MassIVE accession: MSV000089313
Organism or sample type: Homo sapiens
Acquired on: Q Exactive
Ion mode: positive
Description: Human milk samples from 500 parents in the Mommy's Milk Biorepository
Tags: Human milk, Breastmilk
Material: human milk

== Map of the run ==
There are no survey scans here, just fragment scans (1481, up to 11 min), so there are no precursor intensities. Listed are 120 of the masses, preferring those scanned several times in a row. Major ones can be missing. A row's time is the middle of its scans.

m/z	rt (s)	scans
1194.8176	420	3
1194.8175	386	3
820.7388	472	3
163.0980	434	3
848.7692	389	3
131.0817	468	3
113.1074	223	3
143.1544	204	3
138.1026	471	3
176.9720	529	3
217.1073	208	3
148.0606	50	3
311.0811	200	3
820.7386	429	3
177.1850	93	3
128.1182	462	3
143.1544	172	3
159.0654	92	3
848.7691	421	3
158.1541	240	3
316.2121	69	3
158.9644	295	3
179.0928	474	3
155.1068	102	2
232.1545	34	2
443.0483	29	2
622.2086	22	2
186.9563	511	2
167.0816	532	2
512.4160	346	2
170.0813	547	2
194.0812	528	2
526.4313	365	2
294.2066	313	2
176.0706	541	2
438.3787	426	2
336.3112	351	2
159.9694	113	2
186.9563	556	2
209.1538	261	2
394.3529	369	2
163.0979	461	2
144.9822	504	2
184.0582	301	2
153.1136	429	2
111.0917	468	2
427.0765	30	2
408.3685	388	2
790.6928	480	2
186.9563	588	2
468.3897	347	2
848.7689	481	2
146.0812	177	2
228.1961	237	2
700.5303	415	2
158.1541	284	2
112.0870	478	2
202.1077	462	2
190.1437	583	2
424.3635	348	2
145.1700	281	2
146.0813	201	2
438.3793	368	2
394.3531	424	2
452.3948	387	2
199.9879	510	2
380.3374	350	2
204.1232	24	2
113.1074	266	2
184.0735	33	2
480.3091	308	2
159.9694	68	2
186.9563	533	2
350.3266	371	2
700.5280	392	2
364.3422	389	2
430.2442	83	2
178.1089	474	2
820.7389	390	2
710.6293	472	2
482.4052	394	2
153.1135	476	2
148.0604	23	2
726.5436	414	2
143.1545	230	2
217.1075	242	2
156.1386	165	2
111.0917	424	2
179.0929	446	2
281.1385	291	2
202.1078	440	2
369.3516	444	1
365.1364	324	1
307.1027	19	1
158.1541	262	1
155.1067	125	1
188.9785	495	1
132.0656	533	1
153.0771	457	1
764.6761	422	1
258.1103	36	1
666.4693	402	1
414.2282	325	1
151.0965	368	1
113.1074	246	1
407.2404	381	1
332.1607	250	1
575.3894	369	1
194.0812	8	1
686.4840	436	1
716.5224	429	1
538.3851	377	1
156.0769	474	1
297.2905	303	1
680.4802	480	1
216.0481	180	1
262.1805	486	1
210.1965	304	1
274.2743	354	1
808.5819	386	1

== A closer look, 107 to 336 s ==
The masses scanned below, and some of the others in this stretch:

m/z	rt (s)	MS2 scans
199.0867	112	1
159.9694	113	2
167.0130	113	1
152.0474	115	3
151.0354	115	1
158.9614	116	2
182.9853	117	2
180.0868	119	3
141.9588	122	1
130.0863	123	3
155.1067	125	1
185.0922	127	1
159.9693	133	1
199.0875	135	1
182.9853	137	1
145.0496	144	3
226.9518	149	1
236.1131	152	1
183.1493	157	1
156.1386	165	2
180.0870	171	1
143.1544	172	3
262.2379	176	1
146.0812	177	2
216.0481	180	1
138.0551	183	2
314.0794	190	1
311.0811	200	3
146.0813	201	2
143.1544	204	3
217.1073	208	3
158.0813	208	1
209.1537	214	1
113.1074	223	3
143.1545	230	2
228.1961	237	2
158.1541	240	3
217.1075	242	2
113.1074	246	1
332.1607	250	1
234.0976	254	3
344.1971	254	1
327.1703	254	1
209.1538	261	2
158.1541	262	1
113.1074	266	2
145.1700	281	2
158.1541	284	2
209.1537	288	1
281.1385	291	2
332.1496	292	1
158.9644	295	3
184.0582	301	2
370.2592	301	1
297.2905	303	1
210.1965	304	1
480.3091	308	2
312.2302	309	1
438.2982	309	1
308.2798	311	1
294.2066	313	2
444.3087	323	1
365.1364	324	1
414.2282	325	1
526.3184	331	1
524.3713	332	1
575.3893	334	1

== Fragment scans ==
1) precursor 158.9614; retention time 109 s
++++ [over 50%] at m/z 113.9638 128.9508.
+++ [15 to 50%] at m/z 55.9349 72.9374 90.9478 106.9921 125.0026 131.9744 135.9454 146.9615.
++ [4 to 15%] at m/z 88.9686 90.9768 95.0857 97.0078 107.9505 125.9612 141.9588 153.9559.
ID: Likely salt cluster ion. (p = 0.80)

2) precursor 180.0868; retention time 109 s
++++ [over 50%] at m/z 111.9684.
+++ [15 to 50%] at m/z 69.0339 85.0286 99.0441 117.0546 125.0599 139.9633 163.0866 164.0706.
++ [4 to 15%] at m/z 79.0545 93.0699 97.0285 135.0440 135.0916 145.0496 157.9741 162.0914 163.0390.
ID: Best ion formula, uncertain: C6H14NO5+. Some main peaks are unassigned, so the spectrum may be mixed.

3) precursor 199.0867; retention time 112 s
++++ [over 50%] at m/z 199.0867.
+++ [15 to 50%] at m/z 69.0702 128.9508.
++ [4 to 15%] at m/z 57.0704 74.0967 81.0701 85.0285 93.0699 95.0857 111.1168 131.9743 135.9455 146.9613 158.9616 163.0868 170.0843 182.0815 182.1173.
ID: Best ion formula, uncertain: C12H11N2O+. This scan alone may not settle the call.

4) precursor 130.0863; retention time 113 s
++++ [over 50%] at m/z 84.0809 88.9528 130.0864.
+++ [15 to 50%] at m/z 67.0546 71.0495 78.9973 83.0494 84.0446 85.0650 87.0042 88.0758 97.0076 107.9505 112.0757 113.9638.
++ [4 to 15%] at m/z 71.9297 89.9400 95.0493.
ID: C6H12NO2+; most likely C6H11NO2 as [M+H]+. No structure assigned. (p = 0.76).
Peak assignments: 67.0546 C5H7+ loss of CH5NO2 | 71.0495 C4H7O+ loss of C2H5NO | 83.0494 C5H7O+ loss of CH5NO | 84.0446 C4H6NO+ loss of C2H6O | 84.0809 C5H10N+ loss of CH2O2 | 85.0650 C5H9O+ loss of CH3NO | 88.0758 C4H10NO+ loss of C2H2O | 95.0493 C6H7O+ loss of H2O + NH3 | 112.0757 C6H10NO+ loss of H2O | 130.0864 precursor

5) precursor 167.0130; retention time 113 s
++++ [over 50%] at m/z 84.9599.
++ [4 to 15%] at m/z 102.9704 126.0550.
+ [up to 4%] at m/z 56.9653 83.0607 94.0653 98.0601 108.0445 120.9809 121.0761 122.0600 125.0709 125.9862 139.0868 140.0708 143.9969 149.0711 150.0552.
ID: Likely calcium adduct ion: CaC5H7N2O2+. (p = 0.65)

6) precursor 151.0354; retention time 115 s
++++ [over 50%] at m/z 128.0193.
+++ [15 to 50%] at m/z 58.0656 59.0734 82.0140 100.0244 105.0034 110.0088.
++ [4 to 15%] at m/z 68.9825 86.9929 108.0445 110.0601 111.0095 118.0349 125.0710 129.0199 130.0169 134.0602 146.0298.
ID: Likely magnesium adduct ion: MgC5H7N2O2+. This scan alone may not settle the call. (p = 0.77)

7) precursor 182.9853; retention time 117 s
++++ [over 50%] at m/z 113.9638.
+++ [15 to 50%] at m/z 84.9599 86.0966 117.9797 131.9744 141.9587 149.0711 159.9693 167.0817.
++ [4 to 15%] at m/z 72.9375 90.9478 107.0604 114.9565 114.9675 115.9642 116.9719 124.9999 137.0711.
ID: Likely iron adduct ion: FeC5H7N2O2+. (p = 0.72)

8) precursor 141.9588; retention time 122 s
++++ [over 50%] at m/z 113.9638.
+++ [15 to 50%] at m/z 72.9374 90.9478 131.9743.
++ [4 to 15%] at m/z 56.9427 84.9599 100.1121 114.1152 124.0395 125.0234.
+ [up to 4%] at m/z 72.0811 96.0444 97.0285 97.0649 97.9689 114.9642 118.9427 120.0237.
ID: Likely inorganic or metal-containing ion. (p = 0.80)

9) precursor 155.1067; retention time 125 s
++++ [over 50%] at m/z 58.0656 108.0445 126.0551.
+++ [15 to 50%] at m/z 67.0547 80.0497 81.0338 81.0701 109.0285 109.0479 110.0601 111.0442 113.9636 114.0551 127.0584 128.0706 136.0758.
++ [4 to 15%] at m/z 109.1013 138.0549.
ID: C9H15O2+; most likely C9H14O2 as [M+H]+. No structure assigned. Some main peaks are unassigned, so the spectrum may be mixed.

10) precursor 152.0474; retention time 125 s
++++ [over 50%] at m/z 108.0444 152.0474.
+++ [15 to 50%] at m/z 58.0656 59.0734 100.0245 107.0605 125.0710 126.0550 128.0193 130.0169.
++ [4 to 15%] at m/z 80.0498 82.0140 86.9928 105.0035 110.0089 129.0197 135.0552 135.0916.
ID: Best ion formula, uncertain: C6H11KNO+. Another ion of the same compound would help confirm this. Some main peaks are unassigned, so the spectrum may be mixed.

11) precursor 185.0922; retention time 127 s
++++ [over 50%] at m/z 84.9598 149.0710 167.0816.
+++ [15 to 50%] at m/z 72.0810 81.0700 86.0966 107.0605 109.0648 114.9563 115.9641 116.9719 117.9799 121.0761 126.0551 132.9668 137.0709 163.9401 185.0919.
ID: Composition C8H13N2O3+; not identified further. (p = 0.97).
Structure candidates for C8H12N2O3 [M+H]+, most likely first: 4-pyrazin-2-ylbutane-1,2,3-triol, OCC(O)C(O)Cc1cnccn1 22% | 3-[3-(hydroxymethyl)pyrazin-2-yl]propane-1,2-diol, OCc1nccnc1CC(O)CO 6% | not listed 72%
Peak assignments: 72.0810 C4H10N+ | 81.0700 C6H9+ | 86.0966 C5H12N+ loss of C3HNO3 | 107.0605 C6H7N2+ loss of C2H6O3 | 109.0648 C7H9O+ loss of CH4N2O2 | 121.0761 C7H9N2+ loss of CH2O2 + H2O | 126.0551 C6H8NO2+ loss of C2H5NO | 137.0709 C7H9N2O+ loss of CH4O2 | 149.0710 C8H9N2O+ loss of 2 H2O | 167.0816 C8H11N2O2+ loss of H2O | 185.0919 precursor

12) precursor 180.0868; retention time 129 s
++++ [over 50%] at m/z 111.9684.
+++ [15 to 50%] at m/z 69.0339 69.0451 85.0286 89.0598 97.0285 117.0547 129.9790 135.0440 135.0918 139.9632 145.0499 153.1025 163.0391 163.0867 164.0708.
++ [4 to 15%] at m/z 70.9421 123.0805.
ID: Best ion formula, uncertain: C6H14NO5+. Some main peaks are unassigned, so the spectrum may be mixed.

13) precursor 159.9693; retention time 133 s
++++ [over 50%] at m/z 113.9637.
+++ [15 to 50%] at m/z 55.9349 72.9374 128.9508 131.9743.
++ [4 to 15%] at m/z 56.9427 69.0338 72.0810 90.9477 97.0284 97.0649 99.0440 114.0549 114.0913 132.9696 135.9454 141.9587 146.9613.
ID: Likely inorganic or metal-containing ion. (p = 0.80)

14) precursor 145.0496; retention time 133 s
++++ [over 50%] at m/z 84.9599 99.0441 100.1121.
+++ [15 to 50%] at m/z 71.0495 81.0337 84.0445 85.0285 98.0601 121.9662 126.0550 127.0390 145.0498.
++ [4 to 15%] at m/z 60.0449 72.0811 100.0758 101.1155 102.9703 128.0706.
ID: Composition C6H9O4+; not identified further. Some main peaks are unassigned, so the spectrum may be mixed.

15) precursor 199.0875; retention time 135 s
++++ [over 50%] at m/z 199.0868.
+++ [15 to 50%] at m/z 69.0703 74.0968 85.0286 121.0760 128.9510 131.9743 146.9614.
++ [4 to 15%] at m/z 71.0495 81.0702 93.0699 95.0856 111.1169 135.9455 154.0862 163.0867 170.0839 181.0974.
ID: Best ion formula, uncertain: C12H11N2O+. This scan alone may not settle the call.

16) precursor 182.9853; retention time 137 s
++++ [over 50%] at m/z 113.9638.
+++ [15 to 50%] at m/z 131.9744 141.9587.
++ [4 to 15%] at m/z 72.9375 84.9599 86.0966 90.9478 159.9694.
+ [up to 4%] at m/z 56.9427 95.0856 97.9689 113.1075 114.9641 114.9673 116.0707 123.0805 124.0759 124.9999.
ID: Likely inorganic or metal-containing ion. (p = 0.80)

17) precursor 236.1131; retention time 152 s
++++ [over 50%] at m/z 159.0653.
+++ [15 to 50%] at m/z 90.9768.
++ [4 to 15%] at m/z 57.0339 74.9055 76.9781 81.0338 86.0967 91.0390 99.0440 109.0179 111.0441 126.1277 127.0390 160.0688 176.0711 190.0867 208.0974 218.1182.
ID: Composition C9H18NO6+; not identified further. (p = 0.94).
Structure candidates for C9H14O6 [M+NH4]+, most likely first: triacetin, CC(=O)OCC(COC(C)=O)OC(C)=O 19% | not listed 81%
Peak assignments: 57.0339 C3H5O+ | 81.0338 C5H5O+ | 86.0967 C5H12N+ | 91.0390 C3H7O3+ | 99.0440 C5H7O2+ | 111.0441 C6H7O2+ | 127.0390 C6H7O3+ | 159.0653 C7H11O4+ loss of C2H7NO2

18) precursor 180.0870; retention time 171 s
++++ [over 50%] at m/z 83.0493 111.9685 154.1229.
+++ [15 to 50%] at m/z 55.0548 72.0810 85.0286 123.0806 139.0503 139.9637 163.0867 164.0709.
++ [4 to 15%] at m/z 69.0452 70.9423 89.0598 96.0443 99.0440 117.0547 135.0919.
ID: Best ion formula, uncertain: C6H14NO5+. Some main peaks are unassigned, so the spectrum may be mixed.

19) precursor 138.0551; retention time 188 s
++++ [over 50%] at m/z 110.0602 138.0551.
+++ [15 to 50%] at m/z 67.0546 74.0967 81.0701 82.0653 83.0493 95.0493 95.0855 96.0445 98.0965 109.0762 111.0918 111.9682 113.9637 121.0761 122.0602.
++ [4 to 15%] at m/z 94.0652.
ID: Composition C7H8NO2+; not identified further.

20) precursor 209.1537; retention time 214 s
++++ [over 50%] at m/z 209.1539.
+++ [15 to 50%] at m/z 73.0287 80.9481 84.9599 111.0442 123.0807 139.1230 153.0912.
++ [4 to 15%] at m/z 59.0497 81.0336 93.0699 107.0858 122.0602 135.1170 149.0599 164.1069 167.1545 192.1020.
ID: Best ion formula, uncertain: C13H21O2+.

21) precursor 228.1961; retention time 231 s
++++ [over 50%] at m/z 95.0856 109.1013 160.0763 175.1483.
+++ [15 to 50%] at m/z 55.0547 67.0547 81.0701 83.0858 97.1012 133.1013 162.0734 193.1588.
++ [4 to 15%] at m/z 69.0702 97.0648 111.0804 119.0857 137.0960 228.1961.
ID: Composition C13H26NO2+; not identified further. (p = 1.00).
Peak assignments: 55.0547 C4H7+ | 67.0547 C5H7+ | 69.0702 C5H9+ | 81.0701 C6H9+ | 83.0858 C6H11+ | 95.0856 C7H11+ | 97.0648 C6H9O+ | 97.1012 C7H13+ | 109.1013 C8H13+ | 111.0804 C7H11O+ | 119.0857 C9H11+ | 133.1013 C10H13+ | 175.1483 C13H19+ loss of 2 H2O + NH3 | 193.1588 C13H21O+ loss of H2O + NH3 | 228.1961 precursor

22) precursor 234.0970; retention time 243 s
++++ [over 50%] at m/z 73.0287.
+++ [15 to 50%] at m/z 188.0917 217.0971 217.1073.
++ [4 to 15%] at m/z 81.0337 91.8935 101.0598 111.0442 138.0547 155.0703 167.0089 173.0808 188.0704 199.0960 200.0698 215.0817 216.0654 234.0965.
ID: Composition C9H16NO6+; not identified further. This scan alone may not settle the call. (p = 0.92).
Peak assignments: 73.0287 C3H5O2+ | 81.0337 C5H5O+ | 101.0598 C5H9O2+ | 111.0442 C6H7O2+ | 138.0547 C7H8NO2+ | 155.0703 C8H11O3+ loss of CH5NO3 | 173.0808 C8H13O4+ loss of CH3NO2 | 188.0917 C8H14NO4+ loss of CH2O2 | 234.0965 precursor

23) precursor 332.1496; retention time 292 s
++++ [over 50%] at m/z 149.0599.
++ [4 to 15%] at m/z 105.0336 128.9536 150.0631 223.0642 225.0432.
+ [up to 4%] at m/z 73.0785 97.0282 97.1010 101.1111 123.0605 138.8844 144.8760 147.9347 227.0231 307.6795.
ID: Tentatively Diethylene glycol dibenzoate, O=C(OCCOCCOC(=O)c1ccccc1)c1ccccc1 or a related isomer (C18H18O5, [M+NH4]+). Another ion of the same compound would help confirm this. (p = 0.51).
Peak assignments: 105.0336 C7H5O+ | 149.0599 C9H9O2+

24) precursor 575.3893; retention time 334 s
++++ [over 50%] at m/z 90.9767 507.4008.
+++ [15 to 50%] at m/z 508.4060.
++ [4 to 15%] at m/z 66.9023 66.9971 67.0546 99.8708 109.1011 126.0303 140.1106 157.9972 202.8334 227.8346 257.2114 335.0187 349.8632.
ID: Low-mass fragments fit 109.1011 C8H13+, 67.0546 C5H7+.

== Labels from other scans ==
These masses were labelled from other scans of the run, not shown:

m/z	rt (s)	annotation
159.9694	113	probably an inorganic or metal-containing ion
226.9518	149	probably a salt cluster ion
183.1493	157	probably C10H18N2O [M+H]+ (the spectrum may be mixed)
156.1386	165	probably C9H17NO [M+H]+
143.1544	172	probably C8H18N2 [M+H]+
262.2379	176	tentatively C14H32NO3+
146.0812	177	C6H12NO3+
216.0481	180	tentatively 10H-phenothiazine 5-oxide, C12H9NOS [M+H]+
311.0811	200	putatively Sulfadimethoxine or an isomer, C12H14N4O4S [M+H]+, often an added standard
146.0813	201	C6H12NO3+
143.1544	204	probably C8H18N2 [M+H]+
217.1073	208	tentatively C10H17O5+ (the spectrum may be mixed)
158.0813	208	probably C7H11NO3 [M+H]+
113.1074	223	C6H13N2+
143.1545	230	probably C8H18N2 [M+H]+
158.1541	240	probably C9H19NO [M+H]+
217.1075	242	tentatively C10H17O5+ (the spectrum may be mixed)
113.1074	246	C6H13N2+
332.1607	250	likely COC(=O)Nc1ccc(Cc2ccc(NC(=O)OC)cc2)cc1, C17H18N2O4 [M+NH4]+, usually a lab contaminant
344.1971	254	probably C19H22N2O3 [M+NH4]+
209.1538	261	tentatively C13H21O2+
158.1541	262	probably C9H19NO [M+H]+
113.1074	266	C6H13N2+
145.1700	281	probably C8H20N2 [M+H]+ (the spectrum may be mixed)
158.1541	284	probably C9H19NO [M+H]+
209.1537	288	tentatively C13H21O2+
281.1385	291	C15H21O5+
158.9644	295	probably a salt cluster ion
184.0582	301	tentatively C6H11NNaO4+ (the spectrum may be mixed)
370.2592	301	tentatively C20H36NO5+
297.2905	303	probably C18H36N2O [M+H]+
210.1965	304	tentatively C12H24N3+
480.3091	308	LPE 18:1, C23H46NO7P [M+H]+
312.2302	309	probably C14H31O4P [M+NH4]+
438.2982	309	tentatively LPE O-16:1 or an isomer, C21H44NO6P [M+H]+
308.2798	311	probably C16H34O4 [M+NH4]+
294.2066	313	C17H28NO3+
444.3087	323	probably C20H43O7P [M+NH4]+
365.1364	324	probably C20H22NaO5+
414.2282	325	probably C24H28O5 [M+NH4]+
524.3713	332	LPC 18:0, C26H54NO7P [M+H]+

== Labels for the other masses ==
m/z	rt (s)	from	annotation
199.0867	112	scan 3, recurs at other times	tentatively C12H11N2O+ (perhaps background, or a peak's tail)
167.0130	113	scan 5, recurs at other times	probably a calcium adduct ion (perhaps background, or a peak's tail)
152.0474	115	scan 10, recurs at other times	tentatively C6H11KNO+ (the spectrum may be mixed) (perhaps background, or a peak's tail)
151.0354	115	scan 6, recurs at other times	probably a magnesium adduct ion (perhaps background, or a peak's tail)
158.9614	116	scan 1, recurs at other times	probably a salt cluster ion (perhaps background, or a peak's tail)
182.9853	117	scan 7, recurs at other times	probably an iron adduct ion (perhaps background, or a peak's tail)
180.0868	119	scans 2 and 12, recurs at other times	tentatively C6H14NO5+ (the spectrum may be mixed) (perhaps background, or a peak's tail)
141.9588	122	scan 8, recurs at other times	probably an inorganic or metal-containing ion (perhaps background, or a peak's tail)
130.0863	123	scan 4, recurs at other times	probably C6H11NO2 [M+H]+ (perhaps background, or a peak's tail)
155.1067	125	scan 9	probably C9H14O2 [M+H]+ (the spectrum may be mixed)
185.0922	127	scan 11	C8H13N2O3+
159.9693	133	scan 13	probably an inorganic or metal-containing ion
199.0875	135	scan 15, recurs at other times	tentatively C12H11N2O+ (perhaps background, or a peak's tail)
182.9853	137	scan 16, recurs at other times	probably an inorganic or metal-containing ion (perhaps background, or a peak's tail)
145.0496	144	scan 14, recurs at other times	probably C6H9O4+ (the spectrum may be mixed) (perhaps background, or a peak's tail)
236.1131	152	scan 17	C9H18NO6+
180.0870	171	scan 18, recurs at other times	tentatively C6H14NO5+ (the spectrum may be mixed) (perhaps background, or a peak's tail)
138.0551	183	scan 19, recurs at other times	probably C7H8NO2+ (perhaps background, or a peak's tail)
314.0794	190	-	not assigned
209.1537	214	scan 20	tentatively C13H21O2+
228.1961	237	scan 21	C13H26NO2+
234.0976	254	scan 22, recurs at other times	probably C9H16NO6+ (perhaps background, or a peak's tail)
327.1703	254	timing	probably [M+H]+ of the molecule that gives 344.1971 (C19H22N2O3)
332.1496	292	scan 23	tentatively Diethylene glycol dibenzoate or an isomer, C18H18O5 [M+NH4]+, usually a lab contaminant
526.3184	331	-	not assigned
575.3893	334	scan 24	not assigned

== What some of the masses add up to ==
- At 254 s, 2 masses probably come from one molecule, C19H22N2O3: 344.1971 [M+NH4]+ and 327.1703 [M+H]+.